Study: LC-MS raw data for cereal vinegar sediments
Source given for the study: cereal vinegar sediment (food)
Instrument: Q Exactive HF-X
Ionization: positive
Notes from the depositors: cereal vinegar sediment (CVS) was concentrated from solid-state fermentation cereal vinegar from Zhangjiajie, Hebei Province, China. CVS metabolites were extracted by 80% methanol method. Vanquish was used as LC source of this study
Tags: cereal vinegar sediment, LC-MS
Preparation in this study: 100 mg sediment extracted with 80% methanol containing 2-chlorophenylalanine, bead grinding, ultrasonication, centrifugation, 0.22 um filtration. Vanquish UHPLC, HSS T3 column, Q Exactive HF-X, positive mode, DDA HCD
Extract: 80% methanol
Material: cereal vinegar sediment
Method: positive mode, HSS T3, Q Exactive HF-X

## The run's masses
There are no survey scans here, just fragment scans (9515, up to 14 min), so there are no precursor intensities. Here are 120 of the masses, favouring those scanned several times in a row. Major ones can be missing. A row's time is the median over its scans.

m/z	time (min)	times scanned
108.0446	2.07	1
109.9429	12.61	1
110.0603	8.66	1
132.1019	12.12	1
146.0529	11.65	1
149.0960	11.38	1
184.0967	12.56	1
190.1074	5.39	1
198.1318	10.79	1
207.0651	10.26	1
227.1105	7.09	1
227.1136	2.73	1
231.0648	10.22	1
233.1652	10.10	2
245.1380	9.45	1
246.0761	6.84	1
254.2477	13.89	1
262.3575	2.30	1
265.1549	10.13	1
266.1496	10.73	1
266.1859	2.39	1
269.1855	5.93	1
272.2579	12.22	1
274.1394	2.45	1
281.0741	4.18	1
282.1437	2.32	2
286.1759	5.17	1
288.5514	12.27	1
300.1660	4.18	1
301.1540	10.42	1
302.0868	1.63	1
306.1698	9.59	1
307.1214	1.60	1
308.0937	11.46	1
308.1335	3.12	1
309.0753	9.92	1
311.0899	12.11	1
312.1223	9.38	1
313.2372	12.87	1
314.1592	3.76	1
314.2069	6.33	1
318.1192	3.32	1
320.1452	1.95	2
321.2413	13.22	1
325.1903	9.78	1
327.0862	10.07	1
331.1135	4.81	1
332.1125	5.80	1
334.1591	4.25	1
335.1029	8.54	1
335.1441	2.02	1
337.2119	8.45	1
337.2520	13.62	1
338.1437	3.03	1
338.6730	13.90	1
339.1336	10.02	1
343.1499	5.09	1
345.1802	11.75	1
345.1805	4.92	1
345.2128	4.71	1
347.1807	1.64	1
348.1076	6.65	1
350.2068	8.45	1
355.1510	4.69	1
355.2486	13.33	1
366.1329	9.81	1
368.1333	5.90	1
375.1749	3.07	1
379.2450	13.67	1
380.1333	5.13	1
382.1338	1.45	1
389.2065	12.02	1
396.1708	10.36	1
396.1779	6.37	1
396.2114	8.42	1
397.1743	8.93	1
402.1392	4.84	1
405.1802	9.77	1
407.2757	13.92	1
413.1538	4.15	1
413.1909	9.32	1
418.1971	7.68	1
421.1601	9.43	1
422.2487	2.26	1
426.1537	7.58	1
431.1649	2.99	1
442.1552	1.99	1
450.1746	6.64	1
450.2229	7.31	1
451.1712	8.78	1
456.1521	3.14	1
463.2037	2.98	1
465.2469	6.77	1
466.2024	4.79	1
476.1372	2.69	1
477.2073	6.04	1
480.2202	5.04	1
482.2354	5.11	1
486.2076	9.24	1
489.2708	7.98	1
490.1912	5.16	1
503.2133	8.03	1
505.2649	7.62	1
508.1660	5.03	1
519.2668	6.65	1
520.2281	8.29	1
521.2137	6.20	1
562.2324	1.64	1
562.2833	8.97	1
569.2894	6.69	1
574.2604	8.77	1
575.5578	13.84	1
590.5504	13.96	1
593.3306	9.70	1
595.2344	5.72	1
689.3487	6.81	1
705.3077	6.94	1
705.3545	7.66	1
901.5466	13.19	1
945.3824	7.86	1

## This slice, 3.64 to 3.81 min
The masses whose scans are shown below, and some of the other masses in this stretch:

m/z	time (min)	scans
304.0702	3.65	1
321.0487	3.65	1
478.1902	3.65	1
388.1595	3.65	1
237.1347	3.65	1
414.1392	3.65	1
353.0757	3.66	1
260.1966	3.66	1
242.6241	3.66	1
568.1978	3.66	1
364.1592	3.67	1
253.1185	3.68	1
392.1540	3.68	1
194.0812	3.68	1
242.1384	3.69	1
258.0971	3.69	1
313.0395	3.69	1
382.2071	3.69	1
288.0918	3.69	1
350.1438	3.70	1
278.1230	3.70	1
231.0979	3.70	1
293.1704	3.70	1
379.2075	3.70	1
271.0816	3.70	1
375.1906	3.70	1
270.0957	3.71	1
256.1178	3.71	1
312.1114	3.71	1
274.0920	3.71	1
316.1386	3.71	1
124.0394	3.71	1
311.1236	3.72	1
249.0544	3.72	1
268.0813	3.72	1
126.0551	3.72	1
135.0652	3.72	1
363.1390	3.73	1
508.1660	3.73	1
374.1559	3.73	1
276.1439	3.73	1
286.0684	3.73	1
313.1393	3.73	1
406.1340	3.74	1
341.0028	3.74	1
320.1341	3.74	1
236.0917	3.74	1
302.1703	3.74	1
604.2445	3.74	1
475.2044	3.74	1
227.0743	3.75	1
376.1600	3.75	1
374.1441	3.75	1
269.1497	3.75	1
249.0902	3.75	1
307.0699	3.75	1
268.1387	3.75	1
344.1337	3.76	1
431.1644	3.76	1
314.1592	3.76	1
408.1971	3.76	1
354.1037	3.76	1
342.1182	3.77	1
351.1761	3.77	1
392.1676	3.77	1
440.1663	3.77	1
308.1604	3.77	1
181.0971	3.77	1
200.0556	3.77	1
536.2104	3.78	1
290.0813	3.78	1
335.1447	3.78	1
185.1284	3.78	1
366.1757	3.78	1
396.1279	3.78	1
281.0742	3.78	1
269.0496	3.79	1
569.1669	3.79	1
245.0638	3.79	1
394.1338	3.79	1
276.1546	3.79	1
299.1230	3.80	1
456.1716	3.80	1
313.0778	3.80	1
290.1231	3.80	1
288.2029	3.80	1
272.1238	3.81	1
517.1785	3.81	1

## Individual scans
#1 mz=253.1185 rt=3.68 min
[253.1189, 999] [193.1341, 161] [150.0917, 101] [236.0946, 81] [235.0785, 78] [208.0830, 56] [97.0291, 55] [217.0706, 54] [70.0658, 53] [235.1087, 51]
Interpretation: Ion formula C12H17N2O4+; adduct and structure open. Confidence 0.99.
Fragment ions:
- 253.1189 C12H17N2O4+ precursor
- 235.1087 C12H15N2O3+ (H2O lost)
- 150.0917 C9H12NO+ (C3H5NO3 lost)
- 97.0291 C5H5O2+ (C7H12N2O2 lost)
- 70.0658 C4H8N+ (C8H9NO4 lost)

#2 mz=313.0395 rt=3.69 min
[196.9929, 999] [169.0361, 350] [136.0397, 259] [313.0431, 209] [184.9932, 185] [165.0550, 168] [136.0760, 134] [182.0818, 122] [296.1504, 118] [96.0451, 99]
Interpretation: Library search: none. No formula scored well. Small ions: 96.0451 C5H6NO+.

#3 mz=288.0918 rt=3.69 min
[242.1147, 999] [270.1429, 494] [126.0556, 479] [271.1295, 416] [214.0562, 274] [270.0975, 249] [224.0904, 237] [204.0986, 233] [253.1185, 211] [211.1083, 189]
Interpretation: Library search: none. No formula scored well. Small ions: 126.0556 C6H8NO2+.

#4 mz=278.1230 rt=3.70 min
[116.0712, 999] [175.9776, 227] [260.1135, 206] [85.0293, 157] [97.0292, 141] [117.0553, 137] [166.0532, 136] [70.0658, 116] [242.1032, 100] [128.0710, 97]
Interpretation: C11H20NO7+; most likely C11H19NO7 as [M+H]+. No structure assigned. Confidence 0.95.
Fragment ions:
- 260.1135 C11H18NO6+ (H2O lost)
- 242.1032 C11H16NO5+ (2 H2O lost)
- 128.0710 C6H10NO2+ (C5H10O5 lost)
- 117.0553 C5H9O3+ (C6H11NO4 lost)
- 116.0712 C5H10NO2+ (C6H10O5 lost)
- 97.0292 C5H5O2+ (C6H15NO5 lost)
- 85.0293 C4H5O2+ (C7H15NO5 lost)
- 70.0658 C4H8N+

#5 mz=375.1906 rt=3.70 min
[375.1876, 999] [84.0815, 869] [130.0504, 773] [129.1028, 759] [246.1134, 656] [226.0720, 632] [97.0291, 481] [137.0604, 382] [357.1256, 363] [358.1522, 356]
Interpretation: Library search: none. Candidate ion formulas, none certain: C20H27N2O5+ 0.27. Small ions: 137.0604 C8H9O2+, 130.0504 C5H8NO3+, 129.1028 C6H13N2O+, 97.0291 C5H5O2+, 84.0815 C5H10N+.

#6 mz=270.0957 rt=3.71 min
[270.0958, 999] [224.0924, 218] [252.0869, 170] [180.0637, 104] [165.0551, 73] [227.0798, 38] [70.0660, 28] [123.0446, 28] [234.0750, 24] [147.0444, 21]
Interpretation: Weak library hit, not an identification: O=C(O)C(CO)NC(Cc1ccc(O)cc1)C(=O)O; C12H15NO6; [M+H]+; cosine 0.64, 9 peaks. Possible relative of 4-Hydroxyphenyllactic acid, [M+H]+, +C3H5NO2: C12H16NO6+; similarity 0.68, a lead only. No formula scored well. Losses from the precursor: H2O to 252.0869, 2 H2O to 234.0750, CH2O2 to 224.0924. Small ions: 70.0660 C4H8N+.

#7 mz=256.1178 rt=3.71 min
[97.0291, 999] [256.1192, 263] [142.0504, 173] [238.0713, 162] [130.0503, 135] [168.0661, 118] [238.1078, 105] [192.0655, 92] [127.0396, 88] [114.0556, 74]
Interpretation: Ion formula C12H18NO5+; adduct and structure open. Confidence 0.98.
Fragment ions:
- 256.1192 C12H18NO5+ precursor
- 238.1078 C12H16NO4+ (H2O lost)
- 192.0655 C10H10NO3+
- 168.0661 C8H10NO3+ (C4H8O2 lost)
- 142.0504 C6H8NO3+ (C6H10O2 lost)
- 130.0503 C5H8NO3+ (C7H10O2 lost)
- 127.0396 C6H7O3+ (C6H11NO2 lost)
- 114.0556 C5H8NO2+ (C7H10O3 lost)
- 97.0291 C5H5O2+ (C7H13NO3 lost)

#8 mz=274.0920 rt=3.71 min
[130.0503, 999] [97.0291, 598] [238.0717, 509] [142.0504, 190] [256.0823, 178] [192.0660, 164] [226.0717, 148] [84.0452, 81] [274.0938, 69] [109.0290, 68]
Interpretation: Ion formula C11H16NO7+; adduct and structure open. Confidence 0.99. Class: Carboxylic acids and derivatives.
Fragment ions:
- 274.0938 C11H16NO7+ precursor
- 256.0823 C11H14NO6+ (H2O lost)
- 238.0717 C11H12NO5+ (2 H2O lost)
- 226.0717 C10H12NO5+ (CH4O2 lost)
- 192.0660 C10H10NO3+
- 142.0504 C6H8NO3+ (C5H8O4 lost)
- 130.0503 C5H8NO3+ (C6H8O4 lost)
- 109.0290 C6H5O2+ (C5H11NO5 lost)
- 97.0291 C5H5O2+ (C6H11NO5 lost)
- 84.0452 C4H6NO+ (C7H10O6 lost)
Possible structures for C11H17NO8 [M+H-H2O]+ (probability):
- 0.12 N-Fructosyl pyroglutamate, O=C(O)C1CCC(=O)N1CC1(O)OC(CO)C(O)C1O
- 0.07 O=C(O)C1CCC(=O)N1CC1(O)OCC(O)C(O)C1O
- 0.04 O=C(CN1C(=O)CCC1C(=O)O)C(O)C(O)C(O)CO
- 0.77 something else

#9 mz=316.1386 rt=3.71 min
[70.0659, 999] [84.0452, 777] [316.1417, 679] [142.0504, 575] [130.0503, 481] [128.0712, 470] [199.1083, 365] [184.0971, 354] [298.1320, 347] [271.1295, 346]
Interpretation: Tentative composition C14H22NO7+. This ion alone may not settle the call. Confidence 0.84.
Fragment ions:
- 316.1417 C14H22NO7+ precursor
- 184.0971 C9H14NO3+ (C5H8O4 lost)
- 142.0504 C6H8NO3+ (C8H14O4 lost)
- 130.0503 C5H8NO3+ (C9H14O4 lost)
- 128.0712 C6H10NO2+ (C8H12O5 lost)
- 84.0452 C4H6NO+
- 70.0659 C4H8N+

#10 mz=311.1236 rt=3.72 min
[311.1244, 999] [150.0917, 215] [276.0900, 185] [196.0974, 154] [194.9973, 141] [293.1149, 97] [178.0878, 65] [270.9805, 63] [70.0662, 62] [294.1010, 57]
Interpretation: C14H19N2O6+; most likely C14H18N2O6 as [M+H]+. No structure assigned. Confidence 0.82.
Fragment ions:
- 311.1244 C14H19N2O6+ precursor
- 293.1149 C14H17N2O5+ (H2O lost)
- 196.0974 C10H14NO3+ (C4H5NO3 lost)
- 178.0878 C10H12NO2+ (C4H7NO4 lost)
- 150.0917 C9H12NO+ (C5H7NO5 lost)
- 70.0662 C4H8N+

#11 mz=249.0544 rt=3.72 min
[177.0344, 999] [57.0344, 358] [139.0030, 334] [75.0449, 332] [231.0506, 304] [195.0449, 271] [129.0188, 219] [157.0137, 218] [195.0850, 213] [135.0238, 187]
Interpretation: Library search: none. No formula scored well. Small ions: 129.0188 C5H5O4+, 75.0449 C3H7O2+, 57.0344 C3H5O+.

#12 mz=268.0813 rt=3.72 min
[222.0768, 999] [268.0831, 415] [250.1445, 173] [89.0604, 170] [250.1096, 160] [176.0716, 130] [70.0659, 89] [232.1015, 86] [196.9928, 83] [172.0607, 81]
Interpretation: Ion formula C12H14NO6+; adduct and structure open. Confidence 1.00.
Fragment ions:
- 268.0831 C12H14NO6+ precursor
- 222.0768 C11H12NO4+ (CH2O2 lost)
- 176.0716 C10H10NO2+ (C2H4O4 lost)
- 172.0607 C7H10NO4+ (C5H4O2 lost)
- 89.0604 C4H9O2+ (C8H5NO4 lost)
- 70.0659 C4H8N+ (C8H6O6 lost)

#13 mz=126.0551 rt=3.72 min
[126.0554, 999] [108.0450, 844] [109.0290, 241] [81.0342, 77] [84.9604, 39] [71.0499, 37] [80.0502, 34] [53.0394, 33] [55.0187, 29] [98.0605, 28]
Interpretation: Ion formula C6H8NO2+; adduct and structure open. Confidence 0.99.
Fragment ions:
- 126.0554 C6H8NO2+ precursor
- 109.0290 C6H5O2+ (NH3 lost)
- 108.0450 C6H6NO+ (H2O lost)
- 81.0342 C5H5O+ (CH3NO lost)
- 80.0502 C5H6N+ (CH2O2 lost)
- 71.0499 C4H7O+ (C2HNO lost)

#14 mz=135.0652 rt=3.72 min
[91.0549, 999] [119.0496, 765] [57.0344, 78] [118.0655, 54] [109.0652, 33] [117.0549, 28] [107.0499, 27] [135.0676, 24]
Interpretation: Tentative composition C5H11O4+. This ion alone may not settle the call. Much of the strong signal is not assigned to this ion.

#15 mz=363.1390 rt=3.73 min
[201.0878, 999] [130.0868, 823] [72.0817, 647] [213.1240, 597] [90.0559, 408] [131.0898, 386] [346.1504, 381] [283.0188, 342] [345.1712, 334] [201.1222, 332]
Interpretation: Tentative composition C14H23N2O9+. Confidence 0.72.
Fragment ions:
- 213.1240 C10H17N2O3+ (C4H6O6 lost)
- 201.0878 C8H13N2O4+ (C6H10O5 lost)
- 130.0868 C6H12NO2+
- 90.0559 C3H8NO2+
- 72.0817 C4H10N+

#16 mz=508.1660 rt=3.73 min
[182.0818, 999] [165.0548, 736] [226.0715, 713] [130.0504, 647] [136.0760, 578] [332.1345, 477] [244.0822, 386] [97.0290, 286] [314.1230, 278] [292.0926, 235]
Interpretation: Tentative composition C20H30NO14+. Confidence 0.51.
Fragment ions:
- 332.1345 C14H22NO8+ (C6H8O6 lost)
- 244.0822 C10H14NO6+
- 226.0715 C10H12NO5+
- 182.0818 C9H12NO3+
- 165.0548 C9H9O3+
- 136.0760 C8H10NO+
- 130.0504 C5H8NO3+
- 97.0290 C5H5O2+

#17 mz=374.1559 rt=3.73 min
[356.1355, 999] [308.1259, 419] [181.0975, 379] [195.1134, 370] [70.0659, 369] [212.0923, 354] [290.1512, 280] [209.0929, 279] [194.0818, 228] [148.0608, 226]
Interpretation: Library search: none. No formula scored well. Small ions: 70.0659 C4H8N+.

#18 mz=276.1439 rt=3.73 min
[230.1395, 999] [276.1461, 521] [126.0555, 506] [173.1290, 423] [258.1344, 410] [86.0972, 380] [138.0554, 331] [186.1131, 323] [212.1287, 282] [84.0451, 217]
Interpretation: [M+H-H2O]+ of C12H23NO7; a weak lead is CC(C)CC(NC(C=O)C(O)C(O)C(O)CO)C(=O)O or something close to it. Confidence 0.70. Class: Carboxylic acids and derivatives.
Fragment ions:
- 276.1461 C12H22NO6+ precursor
- 258.1344 C12H20NO5+ (H2O lost)
- 230.1395 C11H20NO4+ (CH2O2 lost)
- 212.1287 C11H18NO3+ (CH2O2 + H2O lost)
- 186.1131 C9H16NO3+ (C3H6O3 lost)
- 138.0554 C7H8NO2+
- 126.0555 C6H8NO2+ (C6H14O4 lost)
- 86.0972 C5H12N+ (C7H10O6 lost)
- 84.0451 C4H6NO+ (C8H16O5 lost)
Possible structures for C12H23NO7 [M+H-H2O]+ (probability):
- 0.22 CC(C)CC(NC(C=O)C(O)C(O)C(O)CO)C(=O)O
- 0.78 something else

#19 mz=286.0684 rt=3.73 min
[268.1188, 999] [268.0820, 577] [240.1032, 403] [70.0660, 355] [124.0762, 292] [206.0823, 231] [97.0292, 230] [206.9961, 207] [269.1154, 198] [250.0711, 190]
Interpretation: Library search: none. No formula scored well. Small ions: 124.0762 C7H10NO+, 97.0292 C5H5O2+, 70.0660 C4H8N+.

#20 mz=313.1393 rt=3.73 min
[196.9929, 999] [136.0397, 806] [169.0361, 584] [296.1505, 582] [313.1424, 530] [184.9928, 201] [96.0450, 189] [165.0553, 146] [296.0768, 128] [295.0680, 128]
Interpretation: Tentative composition C14H21N2O6+. This ion alone may not settle the call.

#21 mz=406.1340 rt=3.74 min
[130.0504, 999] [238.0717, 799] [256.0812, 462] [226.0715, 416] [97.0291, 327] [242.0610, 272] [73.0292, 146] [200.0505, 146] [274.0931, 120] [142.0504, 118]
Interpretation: Ion formula C16H24NO11+; adduct and structure open. Confidence 0.95.
Fragment ions:
- 274.0931 C11H16NO7+ (C5H8O4 lost)
- 238.0717 C11H12NO5+ (C5H12O6 lost)
- 226.0715 C10H12NO5+ (C6H12O6 lost)
- 142.0504 C6H8NO3+
- 130.0504 C5H8NO3+
- 97.0291 C5H5O2+
- 73.0292 C3H5O2+

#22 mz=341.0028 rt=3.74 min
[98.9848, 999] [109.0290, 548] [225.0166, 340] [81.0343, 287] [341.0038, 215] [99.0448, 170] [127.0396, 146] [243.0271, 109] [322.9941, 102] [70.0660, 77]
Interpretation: C6H15O12P2+; most likely C6H14O12P2 as [M+H]+. No structure assigned. Confidence 0.97. Class: Organooxygen compounds.
Fragment ions:
- 341.0038 C6H15O12P2+ precursor
- 322.9941 C6H13O11P2+ (H2O lost)
- 243.0271 C6H12O8P+ (H3PO4 lost)
- 127.0396 C6H7O3+
- 109.0290 C6H5O2+
- 99.0448 C5H7O2+
- 98.9848 H4O4P+
- 81.0343 C5H5O+
Possible structures for C6H14O12P2 [M+H]+ (probability):
- 0.16 1,6-di-O-phosphono-fructose, O=C(COP(=O)(O)O)C(O)C(O)C(O)COP(=O)(O)O
- 0.14 Fosfructose, O=P(O)(O)OCC1OC(O)(COP(=O)(O)O)C(O)C1O
- 0.09 1D-Myo-inositol 1,3-bisphosphate, O=P(O)(O)OC1C(O)C(O)C(O)C(OP(=O)(O)O)C1O
- 0.07 Glucose-1,6-diphosphate, O=P(O)(O)OCC1OC(OP(=O)(O)O)C(O)C(O)C1O
- 0.04 O=P(O)(O)OCC1OC(O)C(OP(=O)(O)O)C(O)C1O (in silico)
- 0.50 something else

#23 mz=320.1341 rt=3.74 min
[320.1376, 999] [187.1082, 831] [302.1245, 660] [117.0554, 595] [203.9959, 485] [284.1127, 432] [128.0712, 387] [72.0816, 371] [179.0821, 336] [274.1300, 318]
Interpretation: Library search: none. No formula scored well. Losses from the precursor: H2O to 302.1245, CH2O2 to 274.1300, C8H13NO5 to 117.0554. Small ions: 128.0712 C6H10NO2+, 117.0554 C5H9O3+, 72.0816 C4H10N+.

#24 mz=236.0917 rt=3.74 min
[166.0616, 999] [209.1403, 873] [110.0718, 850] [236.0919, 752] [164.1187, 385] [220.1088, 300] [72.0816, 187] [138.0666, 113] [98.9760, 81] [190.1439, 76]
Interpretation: Ion formula C12H14NO4+; adduct and structure open. This ion alone may not settle the call.

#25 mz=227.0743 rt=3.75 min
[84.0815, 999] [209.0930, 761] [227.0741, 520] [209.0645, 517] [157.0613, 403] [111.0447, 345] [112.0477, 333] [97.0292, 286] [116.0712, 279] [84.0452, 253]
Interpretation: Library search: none. No formula scored well. Losses from the precursor: H2O to 209.0645. Small ions: 157.0613 C6H9N2O3+, 111.0447 C6H7O2+, 97.0292 C5H5O2+.

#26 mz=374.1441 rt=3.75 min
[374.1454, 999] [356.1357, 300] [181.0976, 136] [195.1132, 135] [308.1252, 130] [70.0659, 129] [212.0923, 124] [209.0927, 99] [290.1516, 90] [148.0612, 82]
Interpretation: Tentative composition C16H24NO9+.

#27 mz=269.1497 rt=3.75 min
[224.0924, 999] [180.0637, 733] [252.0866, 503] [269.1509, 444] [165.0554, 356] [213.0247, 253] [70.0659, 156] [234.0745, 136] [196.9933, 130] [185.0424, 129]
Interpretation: Tentative composition C13H21N2O4+.

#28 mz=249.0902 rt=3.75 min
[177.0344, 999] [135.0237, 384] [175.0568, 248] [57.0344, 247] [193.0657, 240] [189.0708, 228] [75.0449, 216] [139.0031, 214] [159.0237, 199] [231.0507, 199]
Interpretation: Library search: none. Candidate ion formulas, none certain: C17H13O2+ 0.47. Losses from the precursor: C2H4O2 to 189.0708. Small ions: 75.0449 C3H7O2+, 57.0344 C3H5O+.

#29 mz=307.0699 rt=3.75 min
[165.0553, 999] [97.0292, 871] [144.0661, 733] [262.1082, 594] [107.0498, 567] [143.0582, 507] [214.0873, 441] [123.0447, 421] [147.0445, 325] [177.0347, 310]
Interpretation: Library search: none. No formula scored well. Small ions: 144.0661 C6H10NO3+, 123.0447 C7H7O2+, 107.0498 C7H7O+, 97.0292 C5H5O2+.

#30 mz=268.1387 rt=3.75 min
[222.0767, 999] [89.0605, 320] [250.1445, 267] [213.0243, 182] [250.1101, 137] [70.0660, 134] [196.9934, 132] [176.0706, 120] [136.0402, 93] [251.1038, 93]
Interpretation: Tentative composition C10H22NO7+.

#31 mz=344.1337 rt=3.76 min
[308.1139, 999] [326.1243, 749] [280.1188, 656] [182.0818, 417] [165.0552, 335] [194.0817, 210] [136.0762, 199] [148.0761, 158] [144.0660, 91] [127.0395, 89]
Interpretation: C15H22NO8+; most likely C15H21NO8 as [M+H]+. No structure assigned. Confidence 0.97. Class: Carboxylic acids and derivatives.
Fragment ions:
- 326.1243 C15H20NO7+ (H2O lost)
- 308.1139 C15H18NO6+ (2 H2O lost)
- 280.1188 C14H18NO5+ (CH2O2 + H2O lost)
- 194.0817 C10H12NO3+ (C5H10O5 lost)
- 182.0818 C9H12NO3+ (C6H10O5 lost)
- 165.0552 C9H9O3+ (C6H13NO5 lost)
- 148.0761 C9H10NO+ (C6H12O7 lost)
- 144.0660 C6H10NO3+
- 136.0762 C8H10NO+
- 127.0395 C6H7O3+
Possible structures for C15H21NO8 [M+H]+ (probability):
- 0.18 N-(1-deoxy-fructopyranos-1-yl)-tyrosine betaine, O=C(O)C(Cc1ccc(O)cc1)NCC1(O)OCC(O)C(O)C1O
- 0.17 N-Fructosyl tyrosine, O=C(O)C(Cc1ccc(O)cc1)NCC1(O)OC(CO)C(O)C1O
- 0.03 O=C(O)C(Cc1ccc(O)cc1)NCC(=O)C(O)C(O)C(O)CO
- 0.62 something else

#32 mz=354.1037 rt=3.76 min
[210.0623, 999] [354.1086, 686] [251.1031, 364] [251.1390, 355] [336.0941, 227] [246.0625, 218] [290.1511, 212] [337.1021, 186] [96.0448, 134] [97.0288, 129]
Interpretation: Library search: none. No formula scored well. Losses from the precursor: H2O to 336.0941. Small ions: 97.0288 C5H5O2+, 96.0448 C5H6NO+.

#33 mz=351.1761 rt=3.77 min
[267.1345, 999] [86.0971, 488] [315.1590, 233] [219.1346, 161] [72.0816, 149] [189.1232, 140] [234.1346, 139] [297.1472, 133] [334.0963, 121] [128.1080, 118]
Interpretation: C14H27N2O8+; most likely C14H26N2O8 as [M+H]+. No structure assigned. Confidence 0.83.
Fragment ions:
- 267.1345 C13H19N2O4+
- 234.1346 C10H20NO5+ (C4H7NO3 lost)
- 219.1346 C9H19N2O4+ (C5H8O4 lost)
- 189.1232 C8H17N2O3+ (C6H10O5 lost)
- 128.1080 C7H14NO+
- 86.0971 C5H12N+
- 72.0816 C4H10N+

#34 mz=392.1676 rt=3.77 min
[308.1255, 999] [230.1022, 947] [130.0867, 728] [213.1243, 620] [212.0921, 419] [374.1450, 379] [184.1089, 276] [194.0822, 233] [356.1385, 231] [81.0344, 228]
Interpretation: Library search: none. No formula scored well. Small ions: 130.0867 C6H12NO2+, 81.0344 C5H5O+.

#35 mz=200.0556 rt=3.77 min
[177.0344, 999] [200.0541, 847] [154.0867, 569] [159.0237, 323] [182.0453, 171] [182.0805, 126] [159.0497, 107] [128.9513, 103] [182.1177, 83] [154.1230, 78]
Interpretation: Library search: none. No formula scored well. Losses from the precursor: H2O to 182.0453.

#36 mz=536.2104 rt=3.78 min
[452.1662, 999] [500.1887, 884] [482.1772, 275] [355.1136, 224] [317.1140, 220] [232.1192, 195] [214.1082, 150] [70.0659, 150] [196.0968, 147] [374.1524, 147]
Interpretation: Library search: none. No formula scored well. Small ions: 70.0659 C4H8N+.

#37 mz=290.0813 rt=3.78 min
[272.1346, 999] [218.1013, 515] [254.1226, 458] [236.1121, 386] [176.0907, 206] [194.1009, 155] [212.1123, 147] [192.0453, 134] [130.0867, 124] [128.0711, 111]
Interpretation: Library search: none. No formula scored well. Small ions: 130.0867 C6H12NO2+, 128.0711 C6H10NO2+.

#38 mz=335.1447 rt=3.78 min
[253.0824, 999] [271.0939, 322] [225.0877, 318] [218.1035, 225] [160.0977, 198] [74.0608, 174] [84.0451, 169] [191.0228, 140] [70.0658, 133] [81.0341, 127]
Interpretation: Tentative composition C13H23N2O8+. Confidence 0.81.
Fragment ions:
- 271.0939 C11H15N2O6+
- 253.0824 C11H13N2O5+
- 225.0877 C10H13N2O4+
- 218.1035 C9H16NO5+ (C4H7NO3 lost)
- 160.0977 C7H14NO3+ (C6H9NO5 lost)
- 84.0451 C4H6NO+
- 81.0341 C5H5O+
- 74.0608 C3H8NO+
- 70.0658 C4H8N+

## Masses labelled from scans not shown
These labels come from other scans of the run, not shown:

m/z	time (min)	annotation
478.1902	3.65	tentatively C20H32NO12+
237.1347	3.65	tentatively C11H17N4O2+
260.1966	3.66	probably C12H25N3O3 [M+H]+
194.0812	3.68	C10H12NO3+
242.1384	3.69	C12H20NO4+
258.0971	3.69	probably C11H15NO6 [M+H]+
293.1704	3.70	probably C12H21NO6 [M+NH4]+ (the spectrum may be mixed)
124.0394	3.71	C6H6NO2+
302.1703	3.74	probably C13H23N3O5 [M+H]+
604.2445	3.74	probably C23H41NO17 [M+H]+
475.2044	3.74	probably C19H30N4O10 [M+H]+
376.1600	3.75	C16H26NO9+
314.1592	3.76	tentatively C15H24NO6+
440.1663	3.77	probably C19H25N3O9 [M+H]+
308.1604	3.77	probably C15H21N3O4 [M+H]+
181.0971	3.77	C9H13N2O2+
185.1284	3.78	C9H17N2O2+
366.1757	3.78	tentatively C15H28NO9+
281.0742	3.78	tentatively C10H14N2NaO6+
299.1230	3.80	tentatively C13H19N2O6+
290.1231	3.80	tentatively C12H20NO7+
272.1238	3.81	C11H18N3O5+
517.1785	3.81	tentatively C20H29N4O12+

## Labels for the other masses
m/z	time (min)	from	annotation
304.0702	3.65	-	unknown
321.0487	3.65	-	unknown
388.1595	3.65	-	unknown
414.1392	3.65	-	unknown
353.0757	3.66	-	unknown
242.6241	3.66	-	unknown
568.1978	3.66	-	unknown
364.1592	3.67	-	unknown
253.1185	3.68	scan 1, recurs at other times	C12H17N2O4+ (perhaps background, or a peak's tail)
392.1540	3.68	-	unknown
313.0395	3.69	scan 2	unknown
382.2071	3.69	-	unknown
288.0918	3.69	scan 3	unknown
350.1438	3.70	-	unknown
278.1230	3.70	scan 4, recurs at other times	probably C11H19NO7 [M+H]+ (perhaps background, or a peak's tail)
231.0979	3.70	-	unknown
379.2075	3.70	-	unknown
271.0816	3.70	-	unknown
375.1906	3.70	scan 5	unknown
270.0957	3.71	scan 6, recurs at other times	unknown (perhaps background, or a peak's tail)
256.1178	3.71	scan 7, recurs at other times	C12H18NO5+ (perhaps background, or a peak's tail)
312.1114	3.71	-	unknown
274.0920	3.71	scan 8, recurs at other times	C11H16NO7+ (perhaps background, or a peak's tail)
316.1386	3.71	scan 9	tentatively C14H22NO7+
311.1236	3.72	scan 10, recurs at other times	probably C14H18N2O6 [M+H]+ (perhaps background, or a peak's tail)
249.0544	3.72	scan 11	unknown
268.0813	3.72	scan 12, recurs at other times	C12H14NO6+ (perhaps background, or a peak's tail)
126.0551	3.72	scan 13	C6H8NO2+
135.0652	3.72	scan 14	tentatively C5H11O4+ (the spectrum may be mixed)
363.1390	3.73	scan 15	tentatively C14H23N2O9+
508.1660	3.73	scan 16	tentatively C20H30NO14+
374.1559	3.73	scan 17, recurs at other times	unknown (perhaps background, or a peak's tail)
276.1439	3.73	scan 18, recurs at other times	tentatively CC(C)CC(NC(C=O)C(O)C(O)C(O)CO)C(=O)O or an isomer, C12H23NO7 [M+H-H2O]+ (perhaps background, or a peak's tail)
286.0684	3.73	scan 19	unknown
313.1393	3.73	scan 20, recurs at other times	tentatively C14H21N2O6+ (perhaps background, or a peak's tail)
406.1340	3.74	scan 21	C16H24NO11+
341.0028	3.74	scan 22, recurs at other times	probably C6H14O12P2 [M+H]+ (perhaps background, or a peak's tail)
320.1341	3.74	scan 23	unknown
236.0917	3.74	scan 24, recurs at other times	probably C12H14NO4+ (perhaps background, or a peak's tail)
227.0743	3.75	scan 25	unknown
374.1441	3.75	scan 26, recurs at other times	tentatively C16H24NO9+ (perhaps background, or a peak's tail)
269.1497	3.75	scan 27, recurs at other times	tentatively C13H21N2O4+ (perhaps background, or a peak's tail)
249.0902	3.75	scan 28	unknown
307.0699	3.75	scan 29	unknown
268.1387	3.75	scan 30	tentatively C10H22NO7+
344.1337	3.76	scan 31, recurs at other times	probably C15H21NO8 [M+H]+ (perhaps background, or a peak's tail)
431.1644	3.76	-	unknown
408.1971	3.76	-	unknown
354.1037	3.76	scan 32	unknown
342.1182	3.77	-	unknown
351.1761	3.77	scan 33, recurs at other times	probably C14H26N2O8 [M+H]+ (perhaps background, or a peak's tail)
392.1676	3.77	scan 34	unknown
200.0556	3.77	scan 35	unknown
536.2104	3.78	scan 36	unknown
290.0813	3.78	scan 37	unknown
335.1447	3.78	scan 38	tentatively C13H23N2O8+
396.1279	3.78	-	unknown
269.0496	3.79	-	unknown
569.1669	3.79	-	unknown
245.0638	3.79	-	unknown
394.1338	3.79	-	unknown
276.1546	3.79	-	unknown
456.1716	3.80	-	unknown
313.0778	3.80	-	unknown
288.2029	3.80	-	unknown